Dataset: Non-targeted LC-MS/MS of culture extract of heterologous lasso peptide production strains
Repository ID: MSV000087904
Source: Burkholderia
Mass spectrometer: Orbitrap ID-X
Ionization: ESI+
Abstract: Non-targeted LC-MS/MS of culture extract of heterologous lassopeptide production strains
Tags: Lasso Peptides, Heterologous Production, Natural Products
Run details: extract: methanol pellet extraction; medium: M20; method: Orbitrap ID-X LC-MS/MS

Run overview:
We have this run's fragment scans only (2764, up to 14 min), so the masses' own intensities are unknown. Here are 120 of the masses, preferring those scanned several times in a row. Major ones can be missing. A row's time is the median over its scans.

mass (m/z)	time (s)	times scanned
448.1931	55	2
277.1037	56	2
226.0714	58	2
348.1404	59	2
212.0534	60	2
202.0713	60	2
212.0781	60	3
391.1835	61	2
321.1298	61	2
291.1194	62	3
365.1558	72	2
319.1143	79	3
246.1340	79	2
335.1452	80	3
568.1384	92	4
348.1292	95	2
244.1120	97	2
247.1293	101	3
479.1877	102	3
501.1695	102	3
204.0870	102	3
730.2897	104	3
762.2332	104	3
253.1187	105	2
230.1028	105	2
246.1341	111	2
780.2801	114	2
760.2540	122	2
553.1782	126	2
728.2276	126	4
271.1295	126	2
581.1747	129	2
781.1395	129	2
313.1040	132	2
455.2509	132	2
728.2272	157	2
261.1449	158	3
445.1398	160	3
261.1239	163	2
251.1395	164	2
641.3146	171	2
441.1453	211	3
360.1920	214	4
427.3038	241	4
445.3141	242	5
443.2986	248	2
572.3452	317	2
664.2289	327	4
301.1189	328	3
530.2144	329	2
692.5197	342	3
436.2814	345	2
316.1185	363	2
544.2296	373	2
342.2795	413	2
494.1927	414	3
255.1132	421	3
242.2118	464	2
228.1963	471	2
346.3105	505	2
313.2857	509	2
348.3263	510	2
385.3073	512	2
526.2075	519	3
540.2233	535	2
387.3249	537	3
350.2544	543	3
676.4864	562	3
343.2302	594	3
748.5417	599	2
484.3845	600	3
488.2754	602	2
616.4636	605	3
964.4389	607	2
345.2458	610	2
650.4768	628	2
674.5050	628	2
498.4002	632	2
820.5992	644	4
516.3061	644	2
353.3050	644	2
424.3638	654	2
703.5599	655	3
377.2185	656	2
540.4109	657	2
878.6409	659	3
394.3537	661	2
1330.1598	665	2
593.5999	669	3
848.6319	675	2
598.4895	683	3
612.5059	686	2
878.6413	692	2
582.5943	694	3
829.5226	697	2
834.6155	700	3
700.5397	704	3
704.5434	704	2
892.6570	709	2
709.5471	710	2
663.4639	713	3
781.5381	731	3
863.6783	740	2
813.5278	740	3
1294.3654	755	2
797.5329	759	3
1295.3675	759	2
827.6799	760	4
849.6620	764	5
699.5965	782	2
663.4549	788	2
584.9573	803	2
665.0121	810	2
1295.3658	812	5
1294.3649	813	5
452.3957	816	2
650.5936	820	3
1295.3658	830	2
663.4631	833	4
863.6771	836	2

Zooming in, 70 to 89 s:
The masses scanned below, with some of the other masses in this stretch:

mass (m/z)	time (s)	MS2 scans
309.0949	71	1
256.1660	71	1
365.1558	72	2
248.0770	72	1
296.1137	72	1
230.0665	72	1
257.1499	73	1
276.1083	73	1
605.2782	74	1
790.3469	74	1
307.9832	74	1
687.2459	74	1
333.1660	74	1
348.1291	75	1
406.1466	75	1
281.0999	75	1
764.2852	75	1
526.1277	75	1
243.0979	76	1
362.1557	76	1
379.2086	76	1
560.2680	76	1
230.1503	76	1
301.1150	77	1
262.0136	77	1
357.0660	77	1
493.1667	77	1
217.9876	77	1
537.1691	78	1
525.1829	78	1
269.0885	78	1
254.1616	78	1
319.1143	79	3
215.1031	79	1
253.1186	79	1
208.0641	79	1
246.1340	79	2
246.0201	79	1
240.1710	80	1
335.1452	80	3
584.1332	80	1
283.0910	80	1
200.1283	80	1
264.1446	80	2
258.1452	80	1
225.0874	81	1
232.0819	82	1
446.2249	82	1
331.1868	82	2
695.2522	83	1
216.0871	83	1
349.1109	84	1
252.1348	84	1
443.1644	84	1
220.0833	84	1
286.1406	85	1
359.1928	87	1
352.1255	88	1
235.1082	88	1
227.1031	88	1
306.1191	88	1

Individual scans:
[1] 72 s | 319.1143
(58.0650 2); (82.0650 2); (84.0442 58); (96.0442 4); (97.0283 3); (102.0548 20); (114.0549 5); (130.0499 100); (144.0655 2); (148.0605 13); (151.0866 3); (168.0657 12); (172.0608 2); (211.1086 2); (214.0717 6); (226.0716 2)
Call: Likely formula C12H18N2O8 ([M+H]+, ion C12H19N2O8+). Estimated probability 0.97. Likely class: Carboxylic acids and derivatives.
Chance of each structure for C12H18N2O8 [M+H]+:
- 0.19 CC(=O)NC(CCC(=O)NC(CCC(=O)O)C(=O)O)C(=O)O (in silico)
- 0.04 CC(=O)NC(CCC(=O)O)C(=O)NC(CCC(=O)O)C(=O)O
- 0.77 other
Assigned peaks:
- m/z 84.0442 C4H6NO+
- m/z 96.0442 C5H6NO+
- m/z 102.0548 C4H8NO2+
- m/z 114.0549 C5H8NO2+
- m/z 130.0499 C5H8NO3+ loss of C7H11NO5
- m/z 148.0605 C5H10NO4+ loss of C7H9NO4
- m/z 168.0657 C8H10NO3+ loss of C4H9NO5
- m/z 214.0717 C9H12NO5+ loss of C3H7NO3

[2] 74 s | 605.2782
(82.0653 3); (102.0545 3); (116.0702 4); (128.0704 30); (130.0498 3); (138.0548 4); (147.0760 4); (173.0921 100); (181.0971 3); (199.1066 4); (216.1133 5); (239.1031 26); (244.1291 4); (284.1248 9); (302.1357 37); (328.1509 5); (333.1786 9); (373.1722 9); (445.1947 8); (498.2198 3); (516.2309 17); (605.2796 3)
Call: [M+H]+ of C24H40N6O12; a weak lead is CC(O)C(=O)NC(C)C(=O)NC(CCC(=O)NC(CCCC(N)C(=O)O)C(=O)NC(C)C(=O)NC(C)C(=O)O)C(=O)O or something close to it. Estimated probability 0.52. Likely class: Carboxylic acids and derivatives.
Chance of each structure for C24H40N6O12 [M+H]+:
- 0.39 CC(O)C(=O)NC(C)C(=O)NC(CCC(=O)NC(CCCC(N)C(=O)O)C(=O)NC(C)C(=O)NC(C)C(=O)O)C(=O)O
- 0.61 other
Assigned peaks:
- m/z 128.0704 C6H10NO2+
- m/z 138.0548 C7H8NO2+
- m/z 147.0760 C5H11N2O3+
- m/z 173.0921 C7H13N2O3+
- m/z 216.1133 C12H14N3O+
- m/z 284.1248 C12H18N3O5+
- m/z 328.1509 C14H22N3O6+
- m/z 373.1722 C15H25N4O7+
- m/z 516.2309 C21H34N5O10+ loss of C3H7NO2
- m/z 605.2796 C24H41N6O12+ precursor

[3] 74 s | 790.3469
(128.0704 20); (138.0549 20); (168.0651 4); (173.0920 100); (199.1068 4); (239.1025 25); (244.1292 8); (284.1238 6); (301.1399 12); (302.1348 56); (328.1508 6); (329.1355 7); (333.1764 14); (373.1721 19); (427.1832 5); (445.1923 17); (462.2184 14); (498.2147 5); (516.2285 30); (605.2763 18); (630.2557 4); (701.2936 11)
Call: [M+H]+ of C32H51N7O16; a weak lead is CC(=O)NC1C2OCC(O2)C(O)C1OC(C)C(=O)NC(C)C(=O)NC(CCC(=O)NC(CCCC(N)C(=O)O)C(=O)NC(C)C(=O)NC(C)C(=O)O)C(=O)O or something close to it. Estimated probability 0.51. Likely class: Carboxylic acids and derivatives.
Chance of each structure:
- 0.06 CC(=O)NC1C2OCC(O2)C(O)C1OC(C)C(=O)NC(C)C(=O)NC(CCC(=O)NC(CCCC(N)C(=O)O)C(=O)NC(C)C(=O)NC(C)C(=O)O)C(=O)O as [M+H]+
- 0.04 CC(=O)NC1C(O)OC(CO)C(O)C1OC(C)C(=O)NC(C)C(=O)NC(CCC(=O)NC(CCCC(N)C(=O)O)C(=O)NC(C)C(=O)NC(C)C(=O)O)C(=O)O as [M+H-H2O]+
- 0.90 other
Assigned peaks:
- m/z 128.0704 C6H10NO2+
- m/z 138.0549 C7H8NO2+
- m/z 173.0920 C7H13N2O3+
- m/z 239.1025 C11H15N2O4+
- m/z 244.1292 C10H18N3O4+
- m/z 284.1238 C12H18N3O5+
- m/z 333.1764 C13H25N4O6+
- m/z 427.1832 C18H27N4O8+
- m/z 630.2557 C21H40N7O15+ loss of C11H12O

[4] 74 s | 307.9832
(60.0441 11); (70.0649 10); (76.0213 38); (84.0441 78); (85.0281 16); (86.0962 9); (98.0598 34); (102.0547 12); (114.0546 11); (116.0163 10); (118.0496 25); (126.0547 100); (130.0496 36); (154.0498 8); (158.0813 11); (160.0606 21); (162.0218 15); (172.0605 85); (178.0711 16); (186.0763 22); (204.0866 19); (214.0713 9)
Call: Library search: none. Formula: undetermined. Small ions: 102.0547 C4H8NO2+, 86.0962 C5H12N+, 85.0281 C4H5O2+, 84.0441 C4H6NO+, 70.0649 C4H8N+, 60.0441 C2H6NO+.

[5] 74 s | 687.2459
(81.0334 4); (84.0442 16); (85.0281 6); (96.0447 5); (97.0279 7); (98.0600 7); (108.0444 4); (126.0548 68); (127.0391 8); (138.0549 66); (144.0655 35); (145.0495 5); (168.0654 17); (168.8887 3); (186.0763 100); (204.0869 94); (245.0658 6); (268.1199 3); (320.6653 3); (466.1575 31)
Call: Likely formula C26H42N2O19 ([M+H]+, ion C26H43N2O19+). Estimated probability 0.76. Likely class: Organooxygen compounds.
Assigned peaks:
- m/z 84.0442 C4H6NO+
- m/z 85.0281 C4H5O2+
- m/z 96.0447 C5H6NO+
- m/z 97.0279 C5H5O2+
- m/z 98.0600 C5H8NO+
- m/z 108.0444 C6H6NO+
- m/z 126.0548 C6H8NO2+
- m/z 127.0391 C6H7O3+
- m/z 138.0549 C7H8NO2+
- m/z 144.0655 C6H10NO3+
- m/z 145.0495 C6H9O4+
- m/z 168.0654 C8H10NO3+
- m/z 186.0763 C8H12NO4+
- m/z 204.0869 C8H14NO5+
- m/z 245.0658 C10H13O7+
- m/z 466.1575 C18H28NO13+

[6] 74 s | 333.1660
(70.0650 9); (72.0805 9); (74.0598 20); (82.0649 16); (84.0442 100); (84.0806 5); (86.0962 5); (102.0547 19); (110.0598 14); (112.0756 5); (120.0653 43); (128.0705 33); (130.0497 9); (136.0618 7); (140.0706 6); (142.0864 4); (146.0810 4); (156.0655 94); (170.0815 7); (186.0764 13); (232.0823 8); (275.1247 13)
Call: Likely formula C14H24N2O7 ([M+H]+, ion C14H25N2O7+). Estimated probability 0.81. Likely class: Carboxylic acids and derivatives.
Assigned peaks:
- m/z 70.0650 C4H8N+
- m/z 72.0805 C4H10N+
- m/z 74.0598 C3H8NO+
- m/z 82.0649 C5H8N+
- m/z 84.0442 C4H6NO+
- m/z 84.0806 C5H10N+
- m/z 86.0962 C5H12N+
- m/z 102.0547 C4H8NO2+
- m/z 110.0598 C6H8NO+
- m/z 112.0756 C6H10NO+
- m/z 120.0653 C4H10NO3+
- m/z 128.0705 C6H10NO2+
- m/z 130.0497 C5H8NO3+
- m/z 140.0706 C7H10NO2+ loss of C7H15NO5
- m/z 146.0810 C6H12NO3+ loss of C8H13NO4
- m/z 156.0655 C7H10NO3+ loss of C7H15NO4
- m/z 170.0815 C8H12NO3+ loss of C6H13NO4
- m/z 186.0764 C8H12NO4+ loss of C6H13NO3
- m/z 232.0823 C9H14NO6+ loss of C5H11NO
- m/z 275.1247 C11H19N2O6+ loss of C3H6O

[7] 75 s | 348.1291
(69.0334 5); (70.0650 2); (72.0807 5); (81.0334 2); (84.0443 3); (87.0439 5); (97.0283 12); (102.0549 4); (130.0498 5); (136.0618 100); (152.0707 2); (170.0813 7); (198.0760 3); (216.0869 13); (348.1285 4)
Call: Tentative composition C14H22NO9+. Another ion of the same compound would help confirm this.

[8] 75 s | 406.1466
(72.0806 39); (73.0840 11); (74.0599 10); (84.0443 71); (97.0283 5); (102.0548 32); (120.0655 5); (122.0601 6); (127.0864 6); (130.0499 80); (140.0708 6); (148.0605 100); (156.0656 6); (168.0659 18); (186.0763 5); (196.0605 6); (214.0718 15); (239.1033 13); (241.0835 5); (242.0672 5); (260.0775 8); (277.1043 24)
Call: [M+H]+ of C15H23N3O10; a weak lead is H-gamma-Glu-gamma-Glu-Glu-OH, NC(CCC(=O)NC(CCC(=O)NC(CCC(=O)O)C(=O)O)C(=O)O)C(=O)O or something close to it. Estimated probability 0.52. Likely class: Carboxylic acids and derivatives.
Chance of each structure for C15H23N3O10 [M+H]+:
- 0.32 H-gamma-Glu-gamma-Glu-Glu-OH, NC(CCC(=O)NC(CCC(=O)NC(CCC(=O)O)C(=O)O)C(=O)O)C(=O)O
- 0.06 H-Glu-Glu-Glu-OH, NC(CCC(=O)O)C(=O)NC(CCC(=O)O)C(=O)NC(CCC(=O)O)C(=O)O
- 0.05 NC(CCC(=O)NC(CCC(=O)O)C(=O)NC(CCC(=O)O)C(=O)O)C(=O)O
- 0.03 NC(CCC(=O)O)C(=O)NC(CCC(=O)NC(CCC(=O)O)C(=O)O)C(=O)O
- 0.54 other
Assigned peaks:
- m/z 72.0806 C4H10N+
- m/z 74.0599 C3H8NO+
- m/z 84.0443 C4H6NO+
- m/z 97.0283 C5H5O2+
- m/z 102.0548 C4H8NO2+
- m/z 120.0655 C4H10NO3+
- m/z 122.0601 C7H8NO+
- m/z 127.0864 C6H11N2O+
- m/z 130.0499 C5H8NO3+
- m/z 140.0708 C7H10NO2+
- m/z 148.0605 C5H10NO4+
- m/z 156.0656 C7H10NO3+
- m/z 168.0659 C8H10NO3+
- m/z 186.0763 C8H12NO4+
- m/z 196.0605 C9H10NO4+
- m/z 214.0718 C9H12NO5+ loss of C6H12N2O5
- m/z 239.1033 C11H15N2O4+ loss of C4H9NO6
- m/z 260.0775 C10H14NO7+ loss of C5H10N2O3
- m/z 277.1043 C13H15N3O4+•

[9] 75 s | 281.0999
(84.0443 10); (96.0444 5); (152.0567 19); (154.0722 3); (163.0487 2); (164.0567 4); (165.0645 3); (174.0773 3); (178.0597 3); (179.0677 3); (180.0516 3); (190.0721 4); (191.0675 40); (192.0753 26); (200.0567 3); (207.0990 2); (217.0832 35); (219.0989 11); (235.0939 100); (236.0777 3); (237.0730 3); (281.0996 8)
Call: Likely formula C10H12N6O4 ([M+H]+, ion C10H13N6O4+). Estimated probability 0.79.
Assigned peaks:
- m/z 84.0443 C4H6NO+ loss of C6H7N5O3
- m/z 96.0444 C5H6NO+ loss of C5H7N5O3
- m/z 152.0567 C5H6N5O+ loss of C5H7NO3
- m/z 191.0675 C7H7N6O+ loss of C3H6O3
- m/z 192.0753 C7H8N6O+•
- m/z 217.0832 C9H9N6O+ loss of CH2O2 + H2O
- m/z 219.0989 C9H11N6O+ loss of CH2O3
- m/z 235.0939 C9H11N6O2+ loss of CH2O2
- m/z 281.0996 C10H13N6O4+ precursor

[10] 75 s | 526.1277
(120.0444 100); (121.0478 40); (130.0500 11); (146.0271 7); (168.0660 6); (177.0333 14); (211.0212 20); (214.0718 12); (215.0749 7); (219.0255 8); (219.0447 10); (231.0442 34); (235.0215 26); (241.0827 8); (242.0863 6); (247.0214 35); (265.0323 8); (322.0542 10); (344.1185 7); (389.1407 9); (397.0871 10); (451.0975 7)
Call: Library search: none. Formula: undetermined. Small ions: 168.0660 C8H10NO3+, 130.0500 C5H8NO3+.

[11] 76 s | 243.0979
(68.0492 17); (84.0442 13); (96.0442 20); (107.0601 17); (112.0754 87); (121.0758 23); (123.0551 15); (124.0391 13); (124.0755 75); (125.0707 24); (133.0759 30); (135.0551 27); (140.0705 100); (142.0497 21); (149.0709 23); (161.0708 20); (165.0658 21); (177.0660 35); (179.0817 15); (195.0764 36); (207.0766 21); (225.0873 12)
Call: Likely formula C10H14N2O5 ([M+H]+, ion C10H15N2O5+). Estimated probability 0.84.
Assigned peaks:
- m/z 68.0492 C4H6N+ loss of C6H9NO5
- m/z 84.0442 C4H6NO+ loss of C6H9NO4
- m/z 96.0442 C5H6NO+ loss of C5H9NO4
- m/z 107.0601 C6H7N2+ loss of C4H8O5
- m/z 112.0754 C6H10NO+ loss of C4H5NO4
- m/z 121.0758 C7H9N2+ loss of C3H6O5
- m/z 123.0551 C6H7N2O+ loss of C4H8O4
- m/z 124.0391 C6H6NO2+ loss of C4H9NO3
- m/z 124.0755 C7H10NO+ loss of C3H5NO4
- m/z 125.0707 C6H9N2O+ loss of C4H6O4
- m/z 133.0759 C8H9N2+ loss of C2H6O5
- m/z 135.0551 C7H7N2O+ loss of C3H8O4
- m/z 140.0705 C7H10NO2+ loss of C3H5NO3
- m/z 142.0497 C6H8NO3+ loss of C4H7NO2
- m/z 149.0709 C8H9N2O+ loss of C2H6O4
- m/z 161.0708 C9H9N2O+
- m/z 165.0658 C8H9N2O2+ loss of C2H6O3
- m/z 177.0660 C9H9N2O2+
- m/z 179.0817 C9H11N2O2+ loss of CH2O2 + H2O
- m/z 195.0764 C9H11N2O3+ loss of CH4O2
- m/z 207.0766 C10H11N2O3+ loss of 2 H2O
- m/z 225.0873 C10H13N2O4+ loss of H2O

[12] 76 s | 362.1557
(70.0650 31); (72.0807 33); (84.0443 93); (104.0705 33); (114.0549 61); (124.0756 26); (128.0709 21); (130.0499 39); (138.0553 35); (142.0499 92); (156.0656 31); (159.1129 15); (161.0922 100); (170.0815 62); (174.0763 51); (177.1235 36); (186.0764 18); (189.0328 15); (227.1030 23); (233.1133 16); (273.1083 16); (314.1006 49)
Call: Tentative composition C14H24N3O8+. Estimated probability 0.58.
Assigned peaks:
- m/z 70.0650 C4H8N+
- m/z 72.0807 C4H10N+
- m/z 84.0443 C4H6NO+
- m/z 104.0705 C4H10NO2+
- m/z 114.0549 C5H8NO2+
- m/z 124.0756 C7H10NO+
- m/z 128.0709 C6H10NO2+
- m/z 130.0499 C5H8NO3+
- m/z 138.0553 C7H8NO2+
- m/z 142.0499 C6H8NO3+
- m/z 156.0656 C7H10NO3+
- m/z 159.1129 C7H15N2O2+
- m/z 161.0922 C6H13N2O3+
- m/z 170.0815 C8H12NO3+ loss of C6H12N2O5
- m/z 174.0763 C7H12NO4+ loss of C7H12N2O4
- m/z 177.1235 C7H17N2O3+ loss of C7H7NO5
- m/z 186.0764 C8H12NO4+ loss of C6H12N2O4
- m/z 227.1030 C10H15N2O4+ loss of C4H9NO4
- m/z 233.1133 C9H17N2O5+ loss of C5H7NO3
- m/z 273.1083 C11H17N2O6+ loss of C3H7NO2

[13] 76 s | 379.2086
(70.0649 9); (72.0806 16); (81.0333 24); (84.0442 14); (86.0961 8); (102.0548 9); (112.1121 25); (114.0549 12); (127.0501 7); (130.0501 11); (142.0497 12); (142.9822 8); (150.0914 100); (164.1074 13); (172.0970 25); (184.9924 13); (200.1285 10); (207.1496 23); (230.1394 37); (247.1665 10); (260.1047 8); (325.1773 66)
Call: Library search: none. Formula: undetermined. Neutral losses: 3 H2O to 325.1773. Small ions: 172.0970 C8H14NO3+, 164.1074 C10H14NO+, 150.0914 C9H12NO+, 142.0497 C6H8NO3+, 130.0501 C5H8NO3+, 127.0501 C5H7N2O2+, 114.0549 C5H8NO2+, 112.1121 C7H14N+, 102.0548 C4H8NO2+, 86.0961 C5H12N+, 84.0442 C4H6NO+, 81.0333 C5H5O+, 72.0806 C4H10N+, 70.0649 C4H8N+.

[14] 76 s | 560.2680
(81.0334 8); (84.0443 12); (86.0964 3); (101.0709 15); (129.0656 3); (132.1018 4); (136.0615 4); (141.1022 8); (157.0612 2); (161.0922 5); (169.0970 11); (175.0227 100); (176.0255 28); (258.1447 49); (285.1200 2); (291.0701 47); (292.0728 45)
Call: Tentative composition C22H38N7O10+. This scan alone may not settle the call. Estimated probability 0.74.
Assigned peaks:
- m/z 81.0334 C5H5O+
- m/z 84.0443 C4H6NO+
- m/z 101.0709 C4H9N2O+
- m/z 136.0615 C5H6N5+
- m/z 141.1022 C7H13N2O+
- m/z 161.0922 C6H13N2O3+
- m/z 169.0970 C8H13N2O2+
- m/z 258.1447 C11H20N3O4+
- m/z 291.0701 C11H15O9+

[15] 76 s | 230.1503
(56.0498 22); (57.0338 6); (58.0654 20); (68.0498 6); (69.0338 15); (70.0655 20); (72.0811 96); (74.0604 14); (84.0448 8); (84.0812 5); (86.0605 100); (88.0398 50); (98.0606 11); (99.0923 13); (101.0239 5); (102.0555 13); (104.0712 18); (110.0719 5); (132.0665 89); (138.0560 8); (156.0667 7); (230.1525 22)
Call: Likely formula C10H19N3O3 ([M+H]+, ion C10H20N3O3+). Estimated probability 0.79. Likely class: Carboxylic acids and derivatives.
Assigned peaks:
- m/z 56.0498 C3H6N+ loss of C7H14N2O3
- m/z 57.0338 C3H5O+ loss of C7H15N3O2
- m/z 58.0654 C3H8N+ loss of C7H12N2O3
- m/z 68.0498 C4H6N+ loss of C6H14N2O3
- m/z 69.0338 C4H5O+ loss of C6H15N3O2
- m/z 70.0655 C4H8N+ loss of C6H12N2O3
- m/z 72.0811 C4H10N+ loss of C6H10N2O3
- m/z 74.0604 C3H8NO+ loss of C7H12N2O2
- m/z 84.0448 C4H6NO+ loss of C6H14N2O2
- m/z 84.0812 C5H10N+ loss of C5H10N2O3
- m/z 86.0605 C4H8NO+ loss of C6H12N2O2
- m/z 88.0398 C3H6NO2+ loss of C7H14N2O
- m/z 98.0606 C5H8NO+ loss of C5H12N2O2
- m/z 99.0923 C5H11N2+ loss of C5H9NO3
- m/z 101.0239 C4H5O3+ loss of C6H15N3
- m/z 102.0555 C4H8NO2+ loss of C6H12N2O
- m/z 104.0712 C4H10NO2+ loss of C6H10N2O
- m/z 110.0719 C5H8N3+ loss of C5H12O3
- m/z 132.0665 C5H10NO3+ loss of C5H10N2
- m/z 230.1525 C10H20N3O3+ precursor

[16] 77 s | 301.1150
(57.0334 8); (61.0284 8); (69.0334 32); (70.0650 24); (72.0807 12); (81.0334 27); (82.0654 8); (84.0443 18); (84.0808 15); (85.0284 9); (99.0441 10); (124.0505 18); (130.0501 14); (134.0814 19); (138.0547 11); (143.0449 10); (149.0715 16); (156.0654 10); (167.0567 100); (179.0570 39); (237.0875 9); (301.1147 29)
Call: Tentative composition C11H17N4O6+. Estimated probability 0.84.
Assigned peaks:
- m/z 57.0334 C3H5O+
- m/z 61.0284 C2H5O2+
- m/z 69.0334 C4H5O+
- m/z 70.0650 C4H8N+
- m/z 72.0807 C4H10N+
- m/z 81.0334 C5H5O+
- m/z 82.0654 C5H8N+
- m/z 84.0443 C4H6NO+
- m/z 84.0808 C5H10N+
- m/z 85.0284 C4H5O2+
- m/z 99.0441 C5H7O2+
- m/z 124.0505 C5H6N3O+ loss of C6H11NO5
- m/z 130.0501 C5H8NO3+ loss of C6H9N3O3
- m/z 134.0814 C5H12NO3+ loss of C6H5N3O3
- m/z 138.0547 C7H8NO2+ loss of C4H9N3O4
- m/z 143.0449 C5H7N2O3+ loss of C6H10N2O3
- m/z 149.0715 C8H9N2O+ loss of C3H8N2O5
- m/z 156.0654 C7H10NO3+ loss of C4H7N3O3
- m/z 167.0567 C6H7N4O2+ loss of C5H10O4
- m/z 179.0570 C7H7N4O2+ loss of C4H10O4
- m/z 301.1147 C11H17N4O6+ precursor

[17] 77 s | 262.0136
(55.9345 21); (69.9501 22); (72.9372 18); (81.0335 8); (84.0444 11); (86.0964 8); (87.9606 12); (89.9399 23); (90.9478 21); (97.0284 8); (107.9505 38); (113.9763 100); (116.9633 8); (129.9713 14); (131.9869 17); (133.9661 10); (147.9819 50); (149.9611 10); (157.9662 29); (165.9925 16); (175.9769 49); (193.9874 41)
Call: Reads as inorganic or metal-containing ion. Estimated probability 0.80.

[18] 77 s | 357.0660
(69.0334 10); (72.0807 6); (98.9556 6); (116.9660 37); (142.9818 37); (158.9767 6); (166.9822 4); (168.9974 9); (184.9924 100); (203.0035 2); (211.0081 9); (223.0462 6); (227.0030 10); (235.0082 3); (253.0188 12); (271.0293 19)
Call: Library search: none. Formula: undetermined. Small ions: 72.0807 C4H10N+, 69.0334 C4H5O+.

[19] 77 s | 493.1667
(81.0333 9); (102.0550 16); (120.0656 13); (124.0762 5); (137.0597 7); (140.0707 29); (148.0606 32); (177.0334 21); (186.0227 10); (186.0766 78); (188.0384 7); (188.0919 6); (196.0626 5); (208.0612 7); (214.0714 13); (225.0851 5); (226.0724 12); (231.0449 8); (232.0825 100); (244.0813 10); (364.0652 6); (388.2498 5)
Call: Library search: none. Formula: undetermined. Small ions: 140.0707 C7H10NO2+, 124.0762 C7H10NO+, 120.0656 C4H10NO3+, 102.0550 C4H8NO2+, 81.0333 C5H5O+.

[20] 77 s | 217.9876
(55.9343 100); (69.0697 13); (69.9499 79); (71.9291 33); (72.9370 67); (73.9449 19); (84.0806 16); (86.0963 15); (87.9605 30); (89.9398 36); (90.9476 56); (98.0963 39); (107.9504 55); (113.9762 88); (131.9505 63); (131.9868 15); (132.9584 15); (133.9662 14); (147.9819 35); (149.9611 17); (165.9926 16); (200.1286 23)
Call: Reads as inorganic or metal-containing ion. Estimated probability 0.80.

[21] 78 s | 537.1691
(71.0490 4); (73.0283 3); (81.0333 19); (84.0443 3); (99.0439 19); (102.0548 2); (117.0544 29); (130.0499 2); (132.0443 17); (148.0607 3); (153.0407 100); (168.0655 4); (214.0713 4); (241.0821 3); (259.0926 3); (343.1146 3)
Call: Tentative composition C20H25N8O10+. Another ion of the same compound would help confirm this. Estimated probability 0.53.
Assigned peaks:
- m/z 71.0490 C4H7O+
- m/z 81.0333 C5H5O+
- m/z 99.0439 C5H7O2+
- m/z 117.0544 C5H9O3+
- m/z 132.0443 C8H6NO+
- m/z 153.0407 C5H5N4O2+
- m/z 168.0655 C8H10NO3+

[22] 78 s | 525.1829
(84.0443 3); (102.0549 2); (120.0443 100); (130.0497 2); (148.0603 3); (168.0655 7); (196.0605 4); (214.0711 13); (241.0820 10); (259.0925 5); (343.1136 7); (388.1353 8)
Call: [M+H]+ of C22H28N4O11, probably Nc1ccc(C(=O)NC(CCC(=O)NC(CCC(=O)NC(CCC(=O)O)C(=O)O)C(=O)O)C(=O)O)cc1. Estimated probability 0.70. Likely class: Carboxylic acids and derivatives.
Chance of each structure for C22H28N4O11 [M+H]+:
- 0.70 Nc1ccc(C(=O)NC(CCC(=O)NC(CCC(=O)NC(CCC(=O)O)C(=O)O)C(=O)O)C(=O)O)cc1
- 0.30 other
Assigned peaks:
- m/z 120.0443 C7H6NO+ (*C(=O)c1ccc(N)cc1)
- m/z 168.0655 C8H10NO3+
- m/z 214.0711 C9H12NO5+
- m/z 241.0820 C10H13N2O5+
- m/z 259.0925 C10H15N2O6+
- m/z 343.1136 C14H19N2O8+ loss of C8H10N2O3
- m/z 388.1353 C15H22N3O9+ loss of C7H7NO2

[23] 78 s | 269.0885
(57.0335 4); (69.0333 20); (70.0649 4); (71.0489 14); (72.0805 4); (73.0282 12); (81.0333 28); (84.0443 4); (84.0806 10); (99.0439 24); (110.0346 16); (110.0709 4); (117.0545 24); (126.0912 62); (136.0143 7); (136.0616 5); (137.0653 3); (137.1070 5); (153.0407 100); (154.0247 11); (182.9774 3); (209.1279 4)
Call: Likely formula C10H12N4O5 ([M+H]+, ion C10H13N4O5+). Estimated probability 0.91. Likely class: Purine nucleosides.
Chance of each structure for C10H12N4O5 [M+H]+:
- 0.06 O=c1[nH]c(=O)c2ncn(C3CC(O)C(CO)O3)c2[nH]1
- 0.04 xanthosine, O=c1nc(O)c2c(ncn2C2CC(O)C(CO)O2)[nH]1
- 0.90 other
Assigned peaks:
- m/z 69.0333 C4H5O+
- m/z 70.0649 C4H8N+ loss of C6H5N3O5
- m/z 71.0489 C4H7O+ loss of C6H6N4O4
- m/z 73.0282 C3H5O2+ loss of C7H8N4O3
- m/z 81.0333 C5H5O+ loss of C5H8N4O4
- m/z 84.0443 C4H6NO+ loss of C6H7N3O4
- m/z 84.0806 C5H10N+ loss of C5H3N3O5
- m/z 99.0439 C5H7O2+ loss of C5H6N4O3
- m/z 110.0346 C4H4N3O+ loss of C6H9NO4
- m/z 110.0709 C5H8N3+ loss of C5H5NO5
- m/z 117.0545 C5H9O3+ loss of C5H4N4O2
- m/z 126.0912 C7H12NO+ loss of C3HN3O4
- m/z 137.1070 C8H13N2+ loss of C2N2O5
- m/z 153.0407 C5H5N4O2+ loss of C5H8O3
- m/z 154.0247 C5H4N3O3+ loss of C5H9NO2

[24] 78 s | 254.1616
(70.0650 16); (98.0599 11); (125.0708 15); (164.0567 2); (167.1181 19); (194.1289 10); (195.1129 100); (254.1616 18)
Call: [M+H]+ of C11H19N5O2; a weak lead is Verpacamide A, NC(N)=NCCCC1NC(=O)C2CCCN2C1=O or something close to it. Estimated probability 0.60. Likely class: Carboxylic acids and derivatives.
Assigned peaks:
- m/z 70.0650 C4H8N+ loss of C7H12N4O2
- m/z 98.0599 C5H8NO+ loss of C6H12N4O
- m/z 125.0708 C6H9N2O+ loss of C5H11N3O
- m/z 167.1181 C9H15N2O+ loss of C2H5N3O
- m/z 194.1289 C10H16N3O+ loss of CH4N2O
- m/z 195.1129 C10H15N2O2+ loss of CH5N3
- m/z 254.1616 C11H20N5O2+ precursor

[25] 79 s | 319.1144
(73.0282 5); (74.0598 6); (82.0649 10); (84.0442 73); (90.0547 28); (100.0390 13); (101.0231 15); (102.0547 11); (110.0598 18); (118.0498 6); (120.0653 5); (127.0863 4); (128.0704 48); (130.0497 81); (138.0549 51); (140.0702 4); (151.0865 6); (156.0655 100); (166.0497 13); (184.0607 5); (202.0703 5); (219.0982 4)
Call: Likely formula C12H18N2O8 ([M+H]+, ion C12H19N2O8+). Estimated probability 0.99. Likely class: Carboxylic acids and derivatives.
Chance of each structure for C12H18N2O8 [M+H]+:
- 0.20 CC(NC(=O)CCC(NC(=O)CCC(=O)O)C(=O)O)C(=O)O (in silico)
- 0.80 other
Assigned peaks:
- m/z 73.0282 C3H5O2+
- m/z 74.0598 C3H8NO+
- m/z 82.0649 C5H8N+
- m/z 84.0442 C4H6NO+
- m/z 90.0547 C3H8NO2+
- m/z 100.0390 C4H6NO2+
- m/z 101.0231 C4H5O3+
- m/z 102.0547 C4H8NO2+
- m/z 110.0598 C6H8NO+
- m/z 118.0498 C4H8NO3+
- m/z 120.0653 C4H10NO3+ loss of C8H9NO5
- m/z 127.0863 C6H11N2O+ loss of C6H8O7
- m/z 128.0704 C6H10NO2+ loss of C6H9NO6
- m/z 130.0497 C5H8NO3+ loss of C7H11NO5
- m/z 138.0549 C7H8NO2+ loss of C5H11NO6
- m/z 140.0702 C7H10NO2+ loss of C5H9NO6
- m/z 151.0865 C8H11N2O+ loss of C4H8O7
- m/z 156.0655 C7H10NO3+ loss of C5H9NO5
- m/z 166.0497 C8H8NO3+ loss of C4H11NO5
- m/z 184.0607 C8H10NO4+ loss of C4H9NO4
- m/z 202.0703 C8H12NO5+ loss of C4H7NO3

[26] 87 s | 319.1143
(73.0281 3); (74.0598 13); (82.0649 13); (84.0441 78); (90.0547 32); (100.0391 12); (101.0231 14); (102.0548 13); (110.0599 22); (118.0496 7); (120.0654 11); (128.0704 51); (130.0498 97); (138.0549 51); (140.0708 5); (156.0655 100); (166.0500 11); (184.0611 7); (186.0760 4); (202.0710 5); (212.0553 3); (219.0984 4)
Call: Likely formula C12H18N2O8 ([M+H]+, ion C12H19N2O8+). Estimated probability 0.99. Likely class: Carboxylic acids and derivatives.
Chance of each structure for C12H18N2O8 [M+H]+:
- 0.20 CC(NC(=O)CCC(NC(=O)CCC(=O)O)C(=O)O)C(=O)O (in silico)
- 0.80 other
Assigned peaks:
- m/z 74.0598 C3H8NO+
- m/z 82.0649 C5H8N+
- m/z 84.0441 C4H6NO+
- m/z 90.0547 C3H8NO2+
- m/z 100.0391 C4H6NO2+
- m/z 101.0231 C4H5O3+
- m/z 102.0548 C4H8NO2+
- m/z 110.0599 C6H8NO+
- m/z 118.0496 C4H8NO3+
- m/z 120.0654 C4H10NO3+ loss of C8H9NO5
- m/z 128.0704 C6H10NO2+ loss of C6H9NO6
- m/z 130.0498 C5H8NO3+ loss of C7H11NO5
- m/z 138.0549 C7H8NO2+ loss of C5H11NO6
- m/z 140.0708 C7H10NO2+ loss of C5H9NO6
- m/z 156.0655 C7H10NO3+ loss of C5H9NO5
- m/z 166.0500 C8H8NO3+ loss of C4H11NO5
- m/z 184.0611 C8H10NO4+ loss of C4H9NO4
- m/z 186.0760 C8H12NO4+ loss of C4H7NO4
- m/z 202.0710 C8H12NO5+ loss of C4H7NO3
- m/z 219.0984 C8H15N2O5+ loss of C4H4O3

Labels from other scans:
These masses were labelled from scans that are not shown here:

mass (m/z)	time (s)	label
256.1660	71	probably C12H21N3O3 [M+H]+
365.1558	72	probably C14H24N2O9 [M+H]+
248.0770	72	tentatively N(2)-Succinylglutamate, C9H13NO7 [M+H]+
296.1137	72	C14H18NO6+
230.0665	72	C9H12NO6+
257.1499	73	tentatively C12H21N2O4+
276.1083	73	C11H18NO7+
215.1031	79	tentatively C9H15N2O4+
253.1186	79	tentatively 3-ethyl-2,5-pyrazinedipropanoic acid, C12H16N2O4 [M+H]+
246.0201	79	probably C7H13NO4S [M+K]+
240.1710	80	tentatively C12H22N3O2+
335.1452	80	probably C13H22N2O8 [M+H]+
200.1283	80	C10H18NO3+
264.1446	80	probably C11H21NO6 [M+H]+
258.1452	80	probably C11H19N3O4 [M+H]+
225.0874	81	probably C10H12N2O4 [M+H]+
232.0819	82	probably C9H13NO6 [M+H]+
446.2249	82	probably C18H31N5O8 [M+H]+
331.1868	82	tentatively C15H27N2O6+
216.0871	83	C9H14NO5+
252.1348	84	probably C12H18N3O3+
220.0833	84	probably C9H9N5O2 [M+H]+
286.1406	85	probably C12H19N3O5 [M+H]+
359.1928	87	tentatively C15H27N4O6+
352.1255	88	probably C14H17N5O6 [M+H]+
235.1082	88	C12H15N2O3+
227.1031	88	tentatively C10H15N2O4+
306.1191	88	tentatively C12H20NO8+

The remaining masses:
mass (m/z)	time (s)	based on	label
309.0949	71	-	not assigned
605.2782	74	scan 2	tentatively CC(O)C(=O)NC(C)C(=O)NC(CCC(=O)NC(CCCC(N)C(=O)O)C(=O)NC(C)C(=O)NC(C)C(=O)O)C(=O)O or an isomer, C24H40N6O12 [M+H]+
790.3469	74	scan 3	tentatively CC(=O)NC1C2OCC(O2)C(O)C1OC(C)C(=O)NC(C)C(=O)NC(CCC(=O)NC(CCCC(N)C(=O)O)C(=O)NC(C)C(=O)NC(C)C(=O)O)C(=O)O or an isomer, C32H51N7O16 [M+H]+
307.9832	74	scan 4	not assigned
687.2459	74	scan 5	probably C26H42N2O19 [M+H]+
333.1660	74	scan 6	probably C14H24N2O7 [M+H]+
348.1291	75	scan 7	tentatively C14H22NO9+
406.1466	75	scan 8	tentatively H-gamma-Glu-gamma-Glu-Glu-OH or an isomer, C15H23N3O10 [M+H]+
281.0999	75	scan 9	probably C10H12N6O4 [M+H]+
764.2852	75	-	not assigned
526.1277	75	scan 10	not assigned
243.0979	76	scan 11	probably C10H14N2O5 [M+H]+
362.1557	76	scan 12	tentatively C14H24N3O8+
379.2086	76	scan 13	not assigned
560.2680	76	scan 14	tentatively C22H38N7O10+
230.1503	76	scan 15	probably C10H19N3O3 [M+H]+
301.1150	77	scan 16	tentatively C11H17N4O6+
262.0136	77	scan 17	probably an inorganic or metal-containing ion
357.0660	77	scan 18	not assigned
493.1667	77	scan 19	not assigned
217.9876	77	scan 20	probably an inorganic or metal-containing ion
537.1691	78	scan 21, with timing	probably [2M+H]+ of the molecule that gives 269.0885 (C10H12N4O5)
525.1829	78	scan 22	likely Nc1ccc(C(=O)NC(CCC(=O)NC(CCC(=O)NC(CCC(=O)O)C(=O)O)C(=O)O)C(=O)O)cc1, C22H28N4O11 [M+H]+
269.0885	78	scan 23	probably C10H12N4O5 [M+H]+
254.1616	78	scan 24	tentatively Verpacamide A or an isomer, C11H19N5O2 [M+H]+
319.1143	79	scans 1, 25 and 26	probably C12H18N2O8 [M+H]+
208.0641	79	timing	probably [M+H]+ of the molecule that gives 246.0201 (C7H13NO4S)
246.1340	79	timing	probably [M+H-H2O]+ of the molecule that gives 264.1446 (C11H21NO6)
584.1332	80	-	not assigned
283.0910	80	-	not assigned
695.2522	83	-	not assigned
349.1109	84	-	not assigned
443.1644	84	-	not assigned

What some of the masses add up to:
- At 78 s, 2 masses probably come from one molecule, C10H12N4O5: 269.0885 [M+H]+ and 537.1691 [2M+H]+.
- At 79 s, 2 masses probably come from one molecule, C7H13NO4S: 246.0201 [M+K]+ and 208.0641 [M+H]+.
- At 80 s, 2 masses probably come from one molecule, C11H21NO6: 264.1446 [M+H]+ and 246.1340 [M+H-H2O]+.